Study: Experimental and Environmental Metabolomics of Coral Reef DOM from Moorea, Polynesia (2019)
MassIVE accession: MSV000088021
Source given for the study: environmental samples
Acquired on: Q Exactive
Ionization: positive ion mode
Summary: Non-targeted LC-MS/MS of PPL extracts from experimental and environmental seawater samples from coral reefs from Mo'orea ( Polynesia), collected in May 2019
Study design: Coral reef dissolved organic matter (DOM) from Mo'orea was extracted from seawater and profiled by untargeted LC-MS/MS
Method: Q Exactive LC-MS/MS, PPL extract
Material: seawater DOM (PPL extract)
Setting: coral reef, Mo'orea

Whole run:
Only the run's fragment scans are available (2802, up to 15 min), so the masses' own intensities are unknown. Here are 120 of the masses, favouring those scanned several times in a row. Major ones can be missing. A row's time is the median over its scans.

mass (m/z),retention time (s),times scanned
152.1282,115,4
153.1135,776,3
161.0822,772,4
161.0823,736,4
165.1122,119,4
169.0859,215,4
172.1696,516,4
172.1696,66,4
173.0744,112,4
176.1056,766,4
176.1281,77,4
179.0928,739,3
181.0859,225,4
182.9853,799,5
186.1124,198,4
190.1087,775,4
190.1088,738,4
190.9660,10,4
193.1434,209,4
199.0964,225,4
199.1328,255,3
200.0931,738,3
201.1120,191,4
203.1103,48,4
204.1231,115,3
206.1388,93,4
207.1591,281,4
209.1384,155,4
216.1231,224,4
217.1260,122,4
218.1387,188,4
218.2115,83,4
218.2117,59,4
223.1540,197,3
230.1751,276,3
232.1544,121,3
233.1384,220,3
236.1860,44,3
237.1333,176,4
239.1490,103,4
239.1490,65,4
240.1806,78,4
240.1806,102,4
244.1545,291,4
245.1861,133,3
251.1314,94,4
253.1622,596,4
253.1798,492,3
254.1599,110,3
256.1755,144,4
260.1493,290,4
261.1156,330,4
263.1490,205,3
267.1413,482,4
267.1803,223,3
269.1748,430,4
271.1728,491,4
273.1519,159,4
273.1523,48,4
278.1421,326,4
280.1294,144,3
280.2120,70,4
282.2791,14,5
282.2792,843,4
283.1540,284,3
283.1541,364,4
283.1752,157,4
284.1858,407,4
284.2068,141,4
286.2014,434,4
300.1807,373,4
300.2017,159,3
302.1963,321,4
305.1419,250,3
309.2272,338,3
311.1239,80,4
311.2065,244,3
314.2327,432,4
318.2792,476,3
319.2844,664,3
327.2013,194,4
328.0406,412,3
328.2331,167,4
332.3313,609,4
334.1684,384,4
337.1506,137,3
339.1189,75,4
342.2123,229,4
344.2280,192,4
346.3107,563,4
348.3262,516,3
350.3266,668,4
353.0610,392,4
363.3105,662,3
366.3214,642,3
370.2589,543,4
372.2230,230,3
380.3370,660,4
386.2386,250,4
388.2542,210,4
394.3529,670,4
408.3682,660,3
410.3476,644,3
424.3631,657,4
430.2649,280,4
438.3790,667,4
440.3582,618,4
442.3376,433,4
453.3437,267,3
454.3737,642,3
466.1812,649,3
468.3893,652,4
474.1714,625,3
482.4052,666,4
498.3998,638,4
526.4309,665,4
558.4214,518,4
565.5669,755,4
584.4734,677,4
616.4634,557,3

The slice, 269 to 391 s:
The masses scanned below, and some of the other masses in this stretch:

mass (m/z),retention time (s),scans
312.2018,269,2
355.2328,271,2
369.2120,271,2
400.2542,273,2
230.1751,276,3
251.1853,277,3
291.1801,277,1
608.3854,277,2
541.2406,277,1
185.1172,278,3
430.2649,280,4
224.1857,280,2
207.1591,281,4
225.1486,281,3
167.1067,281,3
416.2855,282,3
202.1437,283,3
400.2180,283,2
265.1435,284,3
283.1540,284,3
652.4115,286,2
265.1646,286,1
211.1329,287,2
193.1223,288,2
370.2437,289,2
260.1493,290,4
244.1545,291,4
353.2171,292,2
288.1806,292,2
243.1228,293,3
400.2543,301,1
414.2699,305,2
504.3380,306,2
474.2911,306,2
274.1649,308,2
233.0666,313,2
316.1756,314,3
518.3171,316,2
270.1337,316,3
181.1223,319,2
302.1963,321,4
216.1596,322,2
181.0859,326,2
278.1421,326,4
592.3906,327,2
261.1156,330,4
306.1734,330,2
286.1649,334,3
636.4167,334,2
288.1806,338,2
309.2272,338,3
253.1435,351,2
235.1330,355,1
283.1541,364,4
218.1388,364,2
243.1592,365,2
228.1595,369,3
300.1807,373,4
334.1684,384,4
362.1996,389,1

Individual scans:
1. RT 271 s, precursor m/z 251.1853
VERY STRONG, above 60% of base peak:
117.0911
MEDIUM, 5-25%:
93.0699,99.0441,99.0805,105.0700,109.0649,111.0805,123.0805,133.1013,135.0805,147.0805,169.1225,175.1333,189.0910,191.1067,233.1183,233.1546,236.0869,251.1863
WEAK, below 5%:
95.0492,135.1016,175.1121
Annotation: Ion C12H27O5+, likely [M+H]+ of C12H26O5; structure open. (p = 0.95). Class: Organooxygen compounds.
Candidates for C12H26O5 [M+H]+, with the chance of each: Tetrapropylene glycol, CC(O)COC(C)COC(C)COC(C)CO: 16%; 3-[3-[3-(3-hydroxypropoxy)propoxy]propoxy]propan-1-ol, OCCCOCCCOCCCOCCCO: 7%; CC(O)COC(C)COCC(C)OCC(C)O: 6%; CC(O)COCC(C)OC(C)COCC(C)O: 4%; other: 67%
Assigned peaks: 251.1863: C12H27O5+ (precursor); 175.1333: C9H19O3+ loss of C3H8O2; 169.1225: C10H17O2+; 135.1016: C6H15O3+; 135.0805: C9H11O+; 133.1013: C10H13+; 117.0911: C6H13O2+; 111.0805: C7H11O+; 109.0649: C7H9O+; 105.0700: C8H9+; 99.0805: C6H11O+; 99.0441: C5H7O2+; 95.0492: C6H7O+; 93.0699: C7H9+

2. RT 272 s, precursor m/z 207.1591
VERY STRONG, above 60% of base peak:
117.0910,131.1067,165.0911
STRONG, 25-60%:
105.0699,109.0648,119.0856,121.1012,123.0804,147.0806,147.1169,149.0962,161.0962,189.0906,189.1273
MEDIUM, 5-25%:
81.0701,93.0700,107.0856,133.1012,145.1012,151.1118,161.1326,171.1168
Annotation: Ion C10H23O4+, likely [M+H]+ of C10H22O4; structure open. (p = 0.94). Class: Organooxygen compounds.
Assigned peaks: 131.1067: C7H15O2+ loss of C3H8O2; 121.1012: C9H13+; 119.0856: C9H11+; 117.0910: C6H13O2+ loss of C4H10O2; 109.0648: C7H9O+; 107.0856: C8H11+; 105.0699: C8H9+; 93.0700: C7H9+; 81.0701: C6H9+

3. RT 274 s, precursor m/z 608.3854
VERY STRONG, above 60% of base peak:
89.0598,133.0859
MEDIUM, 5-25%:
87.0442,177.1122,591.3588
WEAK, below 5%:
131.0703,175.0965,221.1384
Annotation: Tentative: HO-PEG13-OH (C26H54O14, [M+NH4]+), OCCOCCOCCOCCOCCOCCOCCOCCOCCOCCOCCOCCOCCO, or a close isomer.
Assigned peaks: 221.1384: C10H21O5+; 177.1122: C8H17O4+; 133.0859: C6H13O3+; 89.0598: C4H9O2+; 87.0442: C4H7O2+

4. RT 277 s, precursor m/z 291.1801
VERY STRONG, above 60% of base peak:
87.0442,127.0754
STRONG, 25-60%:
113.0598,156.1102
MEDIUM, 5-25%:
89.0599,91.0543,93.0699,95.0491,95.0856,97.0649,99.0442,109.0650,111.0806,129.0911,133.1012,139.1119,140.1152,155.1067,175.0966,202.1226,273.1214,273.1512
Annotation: Ion formula probably C14H27O6+. (p = 0.57).
Assigned peaks: 175.0966: C8H15O4+; 155.1067: C9H15O2+; 139.1119: C9H15O+; 133.1012: C10H13+; 129.0911: C7H13O2+; 127.0754: C7H11O2+; 113.0598: C6H9O2+; 111.0806: C7H11O+; 109.0650: C7H9O+; 99.0442: C5H7O2+; 97.0649: C6H9O+; 95.0856: C7H11+; 95.0491: C6H7O+; 93.0699: C7H9+; 91.0543: C7H7+; 89.0599: C4H9O2+; 87.0442: C4H7O2+

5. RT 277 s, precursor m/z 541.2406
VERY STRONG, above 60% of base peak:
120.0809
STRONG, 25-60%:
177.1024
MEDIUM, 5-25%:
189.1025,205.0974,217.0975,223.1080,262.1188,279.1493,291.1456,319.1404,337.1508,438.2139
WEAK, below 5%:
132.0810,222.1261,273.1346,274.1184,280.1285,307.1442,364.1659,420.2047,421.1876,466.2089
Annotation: Ion C26H33N6O7+, likely [M+H]+ of C26H32N6O7; structure open. (p = 1.00). Class: Polypeptides.
Assigned peaks: 466.2089: C24H28N5O5+ loss of C2H5NO2; 438.2139: C23H28N5O4+; 421.1876: C23H25N4O4+; 364.1659: C21H22N3O3+; 337.1508: C15H21N4O5+; 319.1404: C15H19N4O4+; 291.1456: C14H19N4O3+; 279.1493: C18H19N2O+; 262.1188: C13H16N3O3+; 223.1080: C11H15N2O3+; 217.0975: C12H13N2O2+; 205.0974: C11H13N2O2+; 189.1025: C11H13N2O+; 177.1024: C10H13N2O+; 132.0810: C9H10N+; 120.0809: C8H10N+

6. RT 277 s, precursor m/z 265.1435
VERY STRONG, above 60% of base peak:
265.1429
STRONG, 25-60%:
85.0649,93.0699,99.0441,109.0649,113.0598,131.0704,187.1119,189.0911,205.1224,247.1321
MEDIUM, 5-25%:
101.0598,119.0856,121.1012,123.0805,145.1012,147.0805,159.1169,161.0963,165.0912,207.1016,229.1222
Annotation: Composition C15H21O4+; not identified further. (p = 1.00).
Assigned peaks: 265.1429: C15H21O4+ (precursor); 247.1321: C15H19O3+ loss of H2O; 229.1222: C15H17O2+ loss of 2 H2O; 207.1016: C12H15O3+ loss of C3H6O; 205.1224: C13H17O2+ loss of C2H4O2; 189.0911: C12H13O2+ loss of C3H8O2; 187.1119: C13H15O+ loss of C2H6O3; 165.0912: C10H13O2+; 161.0963: C11H13O+; 159.1169: C12H15+; 147.0805: C10H11O+; 145.1012: C11H13+; 131.0704: C6H11O3+; 121.1012: C9H13+; 119.0856: C9H11+; 113.0598: C6H9O2+; 109.0649: C7H9O+; 101.0598: C5H9O2+; 99.0441: C5H7O2+; 93.0699: C7H9+; 85.0649: C5H9O+

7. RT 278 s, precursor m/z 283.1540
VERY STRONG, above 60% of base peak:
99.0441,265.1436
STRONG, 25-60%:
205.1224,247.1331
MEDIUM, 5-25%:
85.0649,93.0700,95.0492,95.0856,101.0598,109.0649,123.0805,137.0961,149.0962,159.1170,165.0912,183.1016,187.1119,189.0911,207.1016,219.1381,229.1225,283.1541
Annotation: Composition C15H23O5+; not identified further. (p = 1.00).
Assigned peaks: 283.1541: C15H23O5+ (precursor); 265.1436: C15H21O4+ loss of H2O; 247.1331: C15H19O3+ loss of 2 H2O; 229.1225: C15H17O2+ loss of 3 H2O; 219.1381: C14H19O2+ loss of CH2O2 + H2O; 207.1016: C12H15O3+ loss of C3H8O2; 205.1224: C13H17O2+ loss of C2H6O3; 189.0911: C12H13O2+; 187.1119: C13H15O+; 183.1016: C10H15O3+; 165.0912: C10H13O2+; 159.1170: C12H15+; 149.0962: C10H13O+; 137.0961: C9H13O+; 109.0649: C7H9O+; 101.0598: C5H9O2+; 99.0441: C5H7O2+; 95.0856: C7H11+; 95.0492: C6H7O+; 93.0700: C7H9+; 85.0649: C5H9O+

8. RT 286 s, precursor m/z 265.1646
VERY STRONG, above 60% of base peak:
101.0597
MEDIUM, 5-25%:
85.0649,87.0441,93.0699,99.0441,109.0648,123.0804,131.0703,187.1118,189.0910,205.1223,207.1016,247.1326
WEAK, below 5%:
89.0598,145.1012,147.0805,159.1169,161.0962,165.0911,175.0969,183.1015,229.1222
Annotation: Ion C12H25O6+, likely [M+H]+ of C12H24O6; structure open. (p = 1.00).
Candidates for C12H24O6 [M+H]+, with the chance of each: 18-Crown-6, C1COCCOCCOCCOCCOCCO1: 27%; COCC1OC(C)(OC)C(C)(OC)OC1COC: 7%; other: 66%
Assigned peaks: 183.1015: C10H15O3+; 165.0911: C10H13O2+; 145.1012: C11H13+; 131.0703: C6H11O3+; 109.0648: C7H9O+; 101.0597: C5H9O2+; 99.0441: C5H7O2+; 93.0699: C7H9+; 89.0598: C4H9O2+; 87.0441: C4H7O2+; 85.0649: C5H9O+

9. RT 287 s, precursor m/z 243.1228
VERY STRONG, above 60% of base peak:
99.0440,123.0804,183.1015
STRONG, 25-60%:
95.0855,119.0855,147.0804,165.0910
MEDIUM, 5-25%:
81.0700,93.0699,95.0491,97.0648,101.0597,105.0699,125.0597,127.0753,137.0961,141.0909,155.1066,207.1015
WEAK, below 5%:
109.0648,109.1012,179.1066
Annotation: Ion C12H19O5+, likely [M+H]+ of C12H18O5; structure open. (p = 0.88).
Assigned peaks: 207.1015: C12H15O3+ loss of 2 H2O; 183.1015: C10H15O3+ loss of C2H4O2; 179.1066: C11H15O2+ loss of CH2O2 + H2O; 165.0910: C10H13O2+ loss of C2H6O3; 155.1066: C9H15O2+ loss of C3H4O3; 147.0804: C10H11O+; 141.0909: C8H13O2+; 137.0961: C9H13O+; 127.0753: C7H11O2+; 125.0597: C7H9O2+; 119.0855: C9H11+; 109.1012: C8H13+; 109.0648: C7H9O+; 105.0699: C8H9+; 101.0597: C5H9O2+; 99.0440: C5H7O2+; 97.0648: C6H9O+; 95.0855: C7H11+; 95.0491: C6H7O+; 93.0699: C7H9+; 81.0700: C6H9+

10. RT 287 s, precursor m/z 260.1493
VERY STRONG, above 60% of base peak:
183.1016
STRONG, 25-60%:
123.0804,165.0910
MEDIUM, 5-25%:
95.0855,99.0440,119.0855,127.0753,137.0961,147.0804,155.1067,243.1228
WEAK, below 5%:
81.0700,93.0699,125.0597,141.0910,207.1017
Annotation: Comes out with scan 9, and together they fit one molecule, C12H18O5, as [M+H]+ there and [M+NH4]+ here. The ion is then C12H22NO5+.
Assigned peaks: 243.1228: C12H19O5+ loss of NH3; 183.1016: C10H15O3+ loss of C2H7NO2; 165.0910: C10H13O2+; 155.1067: C9H15O2+; 147.0804: C10H11O+; 137.0961: C9H13O+; 127.0753: C7H11O2+; 125.0597: C7H9O2+; 119.0855: C9H11+; 99.0440: C5H7O2+; 95.0855: C7H11+; 81.0700: C6H9+

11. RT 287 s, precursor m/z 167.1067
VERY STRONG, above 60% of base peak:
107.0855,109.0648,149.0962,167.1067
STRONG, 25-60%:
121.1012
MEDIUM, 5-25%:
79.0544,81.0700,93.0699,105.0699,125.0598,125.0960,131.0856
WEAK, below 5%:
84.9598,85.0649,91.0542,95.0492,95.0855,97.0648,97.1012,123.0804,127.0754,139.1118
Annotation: Composition C10H15O2+; not identified further. May be an in-source fragment. (p = 1.00).
Assigned peaks: 167.1067: C10H15O2+ (precursor); 149.0962: C10H13O+ loss of H2O; 131.0856: C10H11+ loss of 2 H2O; 125.0960: C8H13O+ loss of C2H2O; 125.0598: C7H9O2+ loss of C3H6; 121.1012: C9H13+ loss of CH2O2; 109.0648: C7H9O+ loss of C3H6O; 107.0855: C8H11+ loss of C2H4O2; 105.0699: C8H9+ loss of C2H6O2; 97.0648: C6H9O+ loss of C4H6O; 93.0699: C7H9+ loss of C3H6O2; 91.0542: C7H7+ loss of C3H8O2; 85.0649: C5H9O+ loss of C5H6O; 81.0700: C6H9+ loss of C4H6O2; 79.0544: C6H7+ loss of C4H8O2

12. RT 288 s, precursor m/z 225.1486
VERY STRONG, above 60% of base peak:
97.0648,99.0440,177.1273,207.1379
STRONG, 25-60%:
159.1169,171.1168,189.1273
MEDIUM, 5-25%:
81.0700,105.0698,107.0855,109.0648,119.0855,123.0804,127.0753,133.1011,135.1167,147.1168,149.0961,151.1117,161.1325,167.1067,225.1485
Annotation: Composition C13H21O3+; not identified further. (p = 1.00).
Assigned peaks: 225.1485: C13H21O3+ (precursor); 207.1379: C13H19O2+ loss of H2O; 189.1273: C13H17O+ loss of 2 H2O; 177.1273: C12H17O+ loss of CH4O2; 171.1168: C13H15+ loss of 3 H2O; 167.1067: C10H15O2+ loss of C3H6O; 161.1325: C12H17+ loss of CH2O2 + H2O; 159.1169: C12H15+; 151.1117: C10H15O+ loss of C3H6O2; 149.0961: C10H13O+ loss of C3H8O2; 147.1168: C11H15+ loss of C2H6O3; 135.1167: C10H15+ loss of C3H6O3; 133.1011: C10H13+ loss of C3H8O3; 127.0753: C7H11O2+ loss of C6H10O; 119.0855: C9H11+; 109.0648: C7H9O+; 107.0855: C8H11+; 105.0698: C8H9+; 99.0440: C5H7O2+; 97.0648: C6H9O+; 81.0700: C6H9+

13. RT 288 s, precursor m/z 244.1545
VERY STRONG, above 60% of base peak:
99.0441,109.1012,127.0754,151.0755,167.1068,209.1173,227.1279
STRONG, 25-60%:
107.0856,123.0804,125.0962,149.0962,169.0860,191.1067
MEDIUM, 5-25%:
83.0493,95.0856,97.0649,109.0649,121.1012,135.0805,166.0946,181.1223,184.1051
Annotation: Composition C12H22NO4+; not identified further. (p = 1.00).
Assigned peaks: 227.1279: C12H19O4+ loss of NH3; 209.1173: C12H17O3+ loss of H2O + NH3; 191.1067: C12H15O2+ loss of 2 H2O + NH3; 181.1223: C11H17O2+ loss of CH5NO2; 169.0860: C9H13O3+ loss of C3H9NO; 167.1068: C10H15O2+ loss of C2H7NO2; 151.0755: C9H11O2+; 149.0962: C10H13O+; 135.0805: C9H11O+; 127.0754: C7H11O2+; 125.0962: C8H13O+; 121.1012: C9H13+; 109.1012: C8H13+; 109.0649: C7H9O+; 107.0856: C8H11+; 99.0441: C5H7O2+; 97.0649: C6H9O+; 95.0856: C7H11+; 83.0493: C5H7O+

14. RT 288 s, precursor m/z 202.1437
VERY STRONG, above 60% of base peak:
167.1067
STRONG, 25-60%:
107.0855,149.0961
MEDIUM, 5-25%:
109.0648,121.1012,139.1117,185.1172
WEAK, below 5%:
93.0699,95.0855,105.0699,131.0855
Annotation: Ion C10H20NO3+, likely [M+NH4]+ of C10H16O3; structure open. (p = 0.99). Class: Lactones.
Candidates for C10H16O3 [M+NH4]+, with the chance of each: CC(=O)CCCCC1CCC(=O)O1 (in silico): 17%; CC(=O)CCC1CC(=O)OC1(C)C: 3%; 6,6-dimethyl-5-(2-oxopropyl)oxan-2-one, CC(=O)CC1CCC(=O)OC1(C)C: 3%; other: 77%
Assigned peaks: 185.1172: C10H17O3+ loss of NH3; 167.1067: C10H15O2+ loss of H2O + NH3; 149.0961: C10H13O+ loss of 2 H2O + NH3; 139.1117: C9H15O+ loss of CH5NO2; 121.1012: C9H13+; 109.0648: C7H9O+; 107.0855: C8H11+

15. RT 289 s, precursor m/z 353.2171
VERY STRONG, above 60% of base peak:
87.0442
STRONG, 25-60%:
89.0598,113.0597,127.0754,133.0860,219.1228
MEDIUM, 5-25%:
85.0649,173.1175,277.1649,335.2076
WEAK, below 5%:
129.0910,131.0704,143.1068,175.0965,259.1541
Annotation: Ion C16H33O8+, likely [M+H]+ of C16H32O8; structure open. (p = 0.96).
Assigned peaks: 335.2076: C16H31O7+ loss of H2O; 277.1649: C13H25O6+ loss of C3H8O2; 259.1541: C13H23O5+; 219.1228: C10H19O5+; 173.1175: C9H17O3+; 133.0860: C6H13O3+; 127.0754: C7H11O2+; 113.0597: C6H9O2+; 89.0598: C4H9O2+; 87.0442: C4H7O2+; 85.0649: C5H9O+

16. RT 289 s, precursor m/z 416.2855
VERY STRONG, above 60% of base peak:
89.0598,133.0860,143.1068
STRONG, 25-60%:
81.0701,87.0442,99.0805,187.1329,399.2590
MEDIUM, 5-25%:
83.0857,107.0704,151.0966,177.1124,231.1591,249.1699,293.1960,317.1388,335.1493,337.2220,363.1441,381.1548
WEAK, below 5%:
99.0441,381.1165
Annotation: Ion C18H42NO9+, likely [M+NH4]+ of C18H38O9; structure open. (p = 1.00). Class: Organooxygen compounds.
Assigned peaks: 399.2590: C18H39O9+ loss of NH3; 337.2220: C16H33O7+; 187.1329: C10H19O3+; 177.1124: C8H17O4+; 151.0966: C6H15O4+; 143.1068: C8H15O2+; 133.0860: C6H13O3+; 107.0704: C4H11O3+; 99.0805: C6H11O+; 89.0598: C4H9O2+; 87.0442: C4H7O2+; 83.0857: C6H11+; 81.0701: C6H9+

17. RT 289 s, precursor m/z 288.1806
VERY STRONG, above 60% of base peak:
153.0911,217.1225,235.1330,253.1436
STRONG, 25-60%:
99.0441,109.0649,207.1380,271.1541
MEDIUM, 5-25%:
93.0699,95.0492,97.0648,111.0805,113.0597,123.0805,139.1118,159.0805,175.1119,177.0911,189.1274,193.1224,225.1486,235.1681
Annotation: Composition C14H26NO5+; not identified further. (p = 1.00).
Assigned peaks: 271.1541: C14H23O5+ loss of NH3; 253.1436: C14H21O4+ loss of H2O + NH3; 235.1330: C14H19O3+ loss of 2 H2O + NH3; 225.1486: C13H21O3+ loss of CH5NO2; 217.1225: C14H17O2+; 207.1380: C13H19O2+; 193.1224: C12H17O2+; 189.1274: C13H17O+; 177.0911: C11H13O2+; 175.1119: C12H15O+; 159.0805: C11H11O+; 153.0911: C9H13O2+; 139.1118: C9H15O+; 113.0597: C6H9O2+; 111.0805: C7H11O+; 109.0649: C7H9O+; 99.0441: C5H7O2+; 97.0648: C6H9O+; 95.0492: C6H7O+; 93.0699: C7H9+

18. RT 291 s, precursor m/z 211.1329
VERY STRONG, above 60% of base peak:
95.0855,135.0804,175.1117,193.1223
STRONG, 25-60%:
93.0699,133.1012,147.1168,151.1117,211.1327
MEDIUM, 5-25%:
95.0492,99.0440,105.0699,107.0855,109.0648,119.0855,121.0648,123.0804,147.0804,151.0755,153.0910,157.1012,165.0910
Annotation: Ion C12H19O3+, likely [M+H]+ of C12H18O3; structure open. (p = 0.81).
Assigned peaks: 211.1327: C12H19O3+ (precursor); 193.1223: C12H17O2+ loss of H2O; 175.1117: C12H15O+ loss of 2 H2O; 165.0910: C10H13O2+ loss of C2H6O; 157.1012: C12H13+ loss of 3 H2O; 153.0910: C9H13O2+ loss of C3H6O; 151.1117: C10H15O+ loss of C2H4O2; 151.0755: C9H11O2+ loss of C3H8O; 147.1168: C11H15+ loss of CH2O2 + H2O; 147.0804: C10H11O+; 135.0804: C9H11O+ loss of C3H8O2; 133.1012: C10H13+ loss of C2H6O3; 121.0648: C8H9O+ loss of C4H10O2; 119.0855: C9H11+ loss of C3H8O3; 109.0648: C7H9O+; 107.0855: C8H11+; 105.0699: C8H9+; 99.0440: C5H7O2+; 95.0855: C7H11+; 95.0492: C6H7O+; 93.0699: C7H9+

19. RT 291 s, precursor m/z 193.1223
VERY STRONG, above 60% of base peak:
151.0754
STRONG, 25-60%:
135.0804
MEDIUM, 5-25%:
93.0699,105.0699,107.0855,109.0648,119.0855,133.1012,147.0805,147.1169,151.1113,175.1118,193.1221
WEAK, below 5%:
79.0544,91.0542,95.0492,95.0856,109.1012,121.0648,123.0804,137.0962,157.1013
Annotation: Composition C12H17O2+; not identified further. (p = 0.99).
Assigned peaks: 193.1221: C12H17O2+ (precursor); 175.1118: C12H15O+ loss of H2O; 151.1113: C10H15O+ loss of C2H2O; 151.0754: C9H11O2+ loss of C3H6; 147.1169: C11H15+ loss of CH2O2; 147.0805: C10H11O+ loss of C2H6O; 135.0804: C9H11O+ loss of C3H6O; 133.1012: C10H13+ loss of C2H4O2; 119.0855: C9H11+ loss of C3H6O2; 109.0648: C7H9O+ loss of C5H8O; 107.0855: C8H11+ loss of C4H6O2; 105.0699: C8H9+ loss of C4H8O2; 95.0856: C7H11+ loss of C5H6O2; 93.0699: C7H9+

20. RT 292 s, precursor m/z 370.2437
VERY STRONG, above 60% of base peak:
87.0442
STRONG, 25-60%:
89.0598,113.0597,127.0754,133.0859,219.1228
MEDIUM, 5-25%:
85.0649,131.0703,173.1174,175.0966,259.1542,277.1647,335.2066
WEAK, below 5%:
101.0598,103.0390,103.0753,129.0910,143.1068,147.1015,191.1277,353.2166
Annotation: Comes out with scan 15, and together they fit one molecule, C16H32O8, as [M+H]+ there and [M+NH4]+ here. So this ion is probably C16H36NO8+.
Assigned peaks: 335.2066: C16H31O7+ loss of H2O + NH3; 277.1647: C13H25O6+; 259.1542: C13H23O5+; 175.0966: C8H15O4+; 173.1174: C9H17O3+; 133.0859: C6H13O3+; 131.0703: C6H11O3+; 129.0910: C7H13O2+; 127.0754: C7H11O2+; 113.0597: C6H9O2+; 101.0598: C5H9O2+; 89.0598: C4H9O2+; 87.0442: C4H7O2+; 85.0649: C5H9O+

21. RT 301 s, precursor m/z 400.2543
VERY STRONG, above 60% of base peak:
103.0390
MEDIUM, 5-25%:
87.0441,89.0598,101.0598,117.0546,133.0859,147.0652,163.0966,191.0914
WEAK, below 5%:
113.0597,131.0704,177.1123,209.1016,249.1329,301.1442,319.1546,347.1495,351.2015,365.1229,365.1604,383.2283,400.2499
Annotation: Ion C17H38NO9+, likely [M+NH4]+ of C17H34O9; structure open. (p = 0.94).
Assigned peaks: 400.2499: C17H38NO9+ (precursor); 191.0914: C8H15O5+; 163.0966: C7H15O4+; 147.0652: C6H11O4+; 133.0859: C6H13O3+; 117.0546: C5H9O3+; 103.0390: C4H7O3+; 101.0598: C5H9O2+; 89.0598: C4H9O2+; 87.0441: C4H7O2+

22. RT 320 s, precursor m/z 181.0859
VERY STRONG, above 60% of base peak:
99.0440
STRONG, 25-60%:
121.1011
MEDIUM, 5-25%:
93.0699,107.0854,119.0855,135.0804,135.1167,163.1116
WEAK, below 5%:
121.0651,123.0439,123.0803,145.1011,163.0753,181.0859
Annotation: Composition C10H13O3+; not identified further. A better scan would help confirm this. (p = 0.98).
Assigned peaks: 181.0859: C10H13O3+ (precursor); 135.0804: C9H11O+ loss of CH2O2; 119.0855: C9H11+ loss of CH2O3; 107.0854: C8H11+ loss of C2H2O3; 99.0440: C5H7O2+ loss of C5H6O; 93.0699: C7H9+ loss of C3H4O3

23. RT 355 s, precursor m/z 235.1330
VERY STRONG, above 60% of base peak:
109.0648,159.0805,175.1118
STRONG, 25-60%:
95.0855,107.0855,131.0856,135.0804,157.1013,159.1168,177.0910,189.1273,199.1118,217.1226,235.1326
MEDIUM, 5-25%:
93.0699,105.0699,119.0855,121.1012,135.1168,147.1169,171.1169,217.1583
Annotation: Level 3: related to the [M+H]+ ion of 7alpha-Hydroxydehydrocostus lactone, C=C1CCC2(O)C(=C)C(=O)OC2C2C(=C)CCC12, with -C (-12.0000 Da). Likely C14H18O3, observed as [M+H]+. The formula is firmer than the structure.
Assigned peaks: 235.1326: C14H19O3+ (precursor); 217.1226: C14H17O2+ loss of H2O; 199.1118: C14H15O+ loss of 2 H2O; 189.1273: C13H17O+ loss of CH2O2; 175.1118: C12H15O+ loss of C2H4O2; 171.1169: C13H15+ loss of CH2O2 + H2O; 159.1168: C12H15+ loss of C2H4O3; 159.0805: C11H11O+ loss of C3H8O2; 157.1013: C12H13+ loss of C2H6O3; 147.1169: C11H15+ loss of C3H4O3; 135.1168: C10H15+; 135.0804: C9H11O+; 131.0856: C10H11+; 121.1012: C9H13+; 119.0855: C9H11+; 109.0648: C7H9O+; 107.0855: C8H11+; 105.0699: C8H9+; 95.0855: C7H11+; 93.0699: C7H9+

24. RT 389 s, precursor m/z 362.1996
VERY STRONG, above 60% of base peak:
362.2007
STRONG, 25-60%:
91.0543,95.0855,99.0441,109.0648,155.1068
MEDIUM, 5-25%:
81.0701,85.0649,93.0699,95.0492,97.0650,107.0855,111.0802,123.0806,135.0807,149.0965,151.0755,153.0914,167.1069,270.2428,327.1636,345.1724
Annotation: Ion formula probably C17H32NO5S+. (p = 0.57).
Assigned peaks: 362.2007: C17H32NO5S+ (precursor); 345.1724: C17H29O5S+ loss of NH3; 327.1636: C17H27O4S+ loss of H2O + NH3; 270.2428: C16H32NO2+ loss of CO3S; 167.1069: C10H15O2+; 155.1068: C9H15O2+; 153.0914: C9H13O2+; 151.0755: C9H11O2+; 149.0965: C10H13O+; 135.0807: C9H11O+; 111.0802: C7H11O+; 109.0648: C7H9O+; 107.0855: C8H11+; 99.0441: C5H7O2+; 97.0650: C6H9O+; 95.0855: C7H11+; 95.0492: C6H7O+; 93.0699: C7H9+; 91.0543: C7H7+; 85.0649: C5H9O+; 81.0701: C6H9+

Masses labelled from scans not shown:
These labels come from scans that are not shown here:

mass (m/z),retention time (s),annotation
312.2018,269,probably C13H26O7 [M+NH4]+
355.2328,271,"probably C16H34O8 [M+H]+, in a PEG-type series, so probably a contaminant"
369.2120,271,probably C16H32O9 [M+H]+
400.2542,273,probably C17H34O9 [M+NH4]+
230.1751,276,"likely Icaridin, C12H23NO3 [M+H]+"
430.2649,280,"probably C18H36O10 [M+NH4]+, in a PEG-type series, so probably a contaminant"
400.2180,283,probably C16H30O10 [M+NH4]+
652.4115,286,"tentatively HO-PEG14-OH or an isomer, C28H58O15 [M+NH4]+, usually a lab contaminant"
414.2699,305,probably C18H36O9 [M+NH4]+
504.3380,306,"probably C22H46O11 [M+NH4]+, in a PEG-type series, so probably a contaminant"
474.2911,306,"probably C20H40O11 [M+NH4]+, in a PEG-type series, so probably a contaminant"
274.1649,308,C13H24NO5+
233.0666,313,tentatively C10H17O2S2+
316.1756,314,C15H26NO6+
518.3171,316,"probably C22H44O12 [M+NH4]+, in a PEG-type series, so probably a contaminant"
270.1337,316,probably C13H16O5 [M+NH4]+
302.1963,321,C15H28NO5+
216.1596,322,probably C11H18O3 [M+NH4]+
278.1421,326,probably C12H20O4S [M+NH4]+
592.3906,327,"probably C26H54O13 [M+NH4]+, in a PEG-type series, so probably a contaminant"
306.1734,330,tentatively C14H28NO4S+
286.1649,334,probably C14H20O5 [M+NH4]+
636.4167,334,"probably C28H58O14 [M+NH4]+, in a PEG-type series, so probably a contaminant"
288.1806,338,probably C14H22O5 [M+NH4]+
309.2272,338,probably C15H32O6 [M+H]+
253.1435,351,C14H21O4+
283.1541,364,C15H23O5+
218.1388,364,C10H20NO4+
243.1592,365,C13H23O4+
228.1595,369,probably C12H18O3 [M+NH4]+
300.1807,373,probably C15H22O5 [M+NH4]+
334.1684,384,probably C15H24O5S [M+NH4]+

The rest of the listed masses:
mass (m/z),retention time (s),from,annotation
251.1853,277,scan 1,probably C12H26O5 [M+H]+
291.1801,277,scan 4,tentatively C14H27O6+
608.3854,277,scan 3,"tentatively HO-PEG13-OH or an isomer, C26H54O14 [M+NH4]+, usually a lab contaminant"
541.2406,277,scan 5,probably C26H32N6O7 [M+H]+
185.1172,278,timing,probably [M+H]+ of the molecule that gives 202.1437 (C10H16O3)
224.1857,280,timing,probably [M+NH4]+ of the molecule that gives 207.1591 (C10H22O4)
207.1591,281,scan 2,probably C10H22O4 [M+H]+
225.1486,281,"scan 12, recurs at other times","C13H21O3+ (perhaps background, or a peak's tail)"
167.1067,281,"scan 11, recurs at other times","C10H15O2+ (perhaps background, or a peak's tail)"
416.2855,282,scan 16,"probably C18H38O9 [M+NH4]+, in a PEG-type series, so probably a contaminant"
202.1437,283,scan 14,probably C10H16O3 [M+NH4]+
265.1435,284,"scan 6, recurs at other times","C15H21O4+ (perhaps background, or a peak's tail)"
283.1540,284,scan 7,C15H23O5+
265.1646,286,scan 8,probably C12H24O6 [M+H]+
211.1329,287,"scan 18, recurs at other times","probably C12H18O3 [M+H]+ (perhaps background, or a peak's tail)"
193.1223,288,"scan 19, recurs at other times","C12H17O2+ (perhaps background, or a peak's tail)"
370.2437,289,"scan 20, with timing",probably [M+NH4]+ of the molecule that gives 353.2171 (C16H32O8)
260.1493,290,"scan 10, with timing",probably [M+NH4]+ of the molecule that gives 243.1228 (C12H18O5)
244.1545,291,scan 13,C12H22NO4+
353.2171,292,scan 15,probably C16H32O8 [M+H]+
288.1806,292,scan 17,C14H26NO5+
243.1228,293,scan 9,probably C12H18O5 [M+H]+
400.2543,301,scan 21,probably C17H34O9 [M+NH4]+
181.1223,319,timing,probably [M+H-H2O]+ of the molecule that gives 216.1596 (C11H18O3)
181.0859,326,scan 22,probably C10H13O3+
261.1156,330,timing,probably [M+H]+ of the molecule that gives 278.1421 (C12H20O4S)
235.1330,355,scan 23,probably C14H18O3 [M+H]+
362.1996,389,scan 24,tentatively C17H32NO5S+

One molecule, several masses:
- At 281 s, 2 masses probably come from one molecule, C10H22O4: 207.1591 [M+H]+ and 224.1857 [M+NH4]+.
- At 283 s, 2 masses probably come from one molecule, C10H16O3: 202.1437 [M+NH4]+ and 185.1172 [M+H]+.
- At 292 s, 2 masses probably come from one molecule, C16H32O8: 353.2171 [M+H]+ and 370.2437 [M+NH4]+.
- At 293 s, 2 masses probably come from one molecule, C12H18O5: 243.1228 [M+H]+ and 260.1493 [M+NH4]+.
- At 322 s, 2 masses probably come from one molecule, C11H18O3: 216.1596 [M+NH4]+ and 181.1223 [M+H-H2O]+.
- At 326 s, 2 masses probably come from one molecule, C12H20O4S: 278.1421 [M+NH4]+ and 261.1156 [M+H]+.